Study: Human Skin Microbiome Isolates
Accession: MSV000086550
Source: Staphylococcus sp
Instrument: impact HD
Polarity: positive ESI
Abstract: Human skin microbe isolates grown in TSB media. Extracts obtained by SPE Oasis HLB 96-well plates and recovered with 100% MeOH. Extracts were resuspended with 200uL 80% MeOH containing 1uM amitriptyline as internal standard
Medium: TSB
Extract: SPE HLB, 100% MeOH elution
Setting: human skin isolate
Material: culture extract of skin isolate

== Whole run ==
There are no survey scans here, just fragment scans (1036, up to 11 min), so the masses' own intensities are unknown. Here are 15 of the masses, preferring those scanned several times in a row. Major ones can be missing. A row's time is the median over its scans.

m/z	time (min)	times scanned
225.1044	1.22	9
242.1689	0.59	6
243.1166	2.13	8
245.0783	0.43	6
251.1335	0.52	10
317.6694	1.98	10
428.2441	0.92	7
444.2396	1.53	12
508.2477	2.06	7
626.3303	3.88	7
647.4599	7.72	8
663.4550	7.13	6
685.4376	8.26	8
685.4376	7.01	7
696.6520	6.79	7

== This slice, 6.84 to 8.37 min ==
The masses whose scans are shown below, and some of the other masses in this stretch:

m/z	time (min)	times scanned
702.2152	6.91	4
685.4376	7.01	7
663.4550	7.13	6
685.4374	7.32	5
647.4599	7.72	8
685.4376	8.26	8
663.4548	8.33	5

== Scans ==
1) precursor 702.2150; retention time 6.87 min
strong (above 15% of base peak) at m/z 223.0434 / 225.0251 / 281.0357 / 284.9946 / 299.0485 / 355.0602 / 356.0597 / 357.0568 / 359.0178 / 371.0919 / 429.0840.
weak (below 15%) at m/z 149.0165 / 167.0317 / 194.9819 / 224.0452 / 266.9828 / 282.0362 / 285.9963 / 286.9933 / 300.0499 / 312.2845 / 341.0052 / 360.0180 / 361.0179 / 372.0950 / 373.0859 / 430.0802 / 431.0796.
C30H35F3N3O13+ fits the precursor's mass; [M+H]+ of C30H34F3N3O13. Structure not assigned.
Fragment ions: m/z 360.0180 C10H9F3NO10+; m/z 356.0597 C12H13F3NO8+; m/z 167.0317 C6H6F3O2+

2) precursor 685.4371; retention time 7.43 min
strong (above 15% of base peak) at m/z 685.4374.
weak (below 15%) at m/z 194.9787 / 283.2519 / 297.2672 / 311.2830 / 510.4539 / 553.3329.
C42H63O4P, seen as [M+Na]+; assigned to Tris(2,4-di-tert-butylphenyl)phosphate, CC(C)(C)c1ccc(OP(=O)(Oc2ccc(C(C)(C)C)cc2C(C)(C)C)Oc2ccc(C(C)(C)C)cc2C(C)(C)C)c(C(C)(C)C)c1. Class: Organic phosphoric acids and derivatives. Another ion of the same compound would help confirm this.

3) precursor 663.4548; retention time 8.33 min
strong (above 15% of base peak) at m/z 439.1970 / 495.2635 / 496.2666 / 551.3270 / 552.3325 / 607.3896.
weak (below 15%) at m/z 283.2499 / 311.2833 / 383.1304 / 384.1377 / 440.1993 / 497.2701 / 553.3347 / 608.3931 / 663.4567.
Level 2: Tris(2,4-di-tert-butylphenyl)phosphate | C42H63O4P | [M+H]+ | CC(C)(C)c1ccc(OP(=O)(Oc2ccc(C(C)(C)C)cc2C(C)(C)C)Oc2ccc(C(C)(C)C)cc2C(C)(C)C)c(C(C)(C)C)c1. (Organic phosphoric acids and derivatives).
Fragment ions: m/z 663.4567 C42H64O4P+ precursor; m/z 607.3896 C38H56O4P+ (loss of C4H8); m/z 551.3270 C34H48O4P+

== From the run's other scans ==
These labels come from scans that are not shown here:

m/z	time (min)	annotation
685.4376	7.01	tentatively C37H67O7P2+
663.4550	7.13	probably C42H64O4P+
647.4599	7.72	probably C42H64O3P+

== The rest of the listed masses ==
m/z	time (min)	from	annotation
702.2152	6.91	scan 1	probably C30H34F3N3O13 [M+H]+
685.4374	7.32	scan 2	likely Tris(2,4-di-tert-butylphenyl)phosphate, C42H63O4P [M+Na]+, usually a lab contaminant
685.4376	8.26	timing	probably [M+Na]+ of the molecule that gives 663.4548 (putatively Tris(2,4-di-tert-butylphenyl)phosphate), usually a lab contaminant
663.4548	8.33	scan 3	putatively Tris(2,4-di-tert-butylphenyl)phosphate, C42H63O4P [M+H]+, usually a lab contaminant

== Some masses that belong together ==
- At 8.33 min, 2 masses probably come from one molecule, putatively Tris(2,4-di-tert-butylphenyl)phosphate (C42H63O4P), usually a lab contaminant: 663.4548 [M+H]+ and 685.4376 [M+Na]+.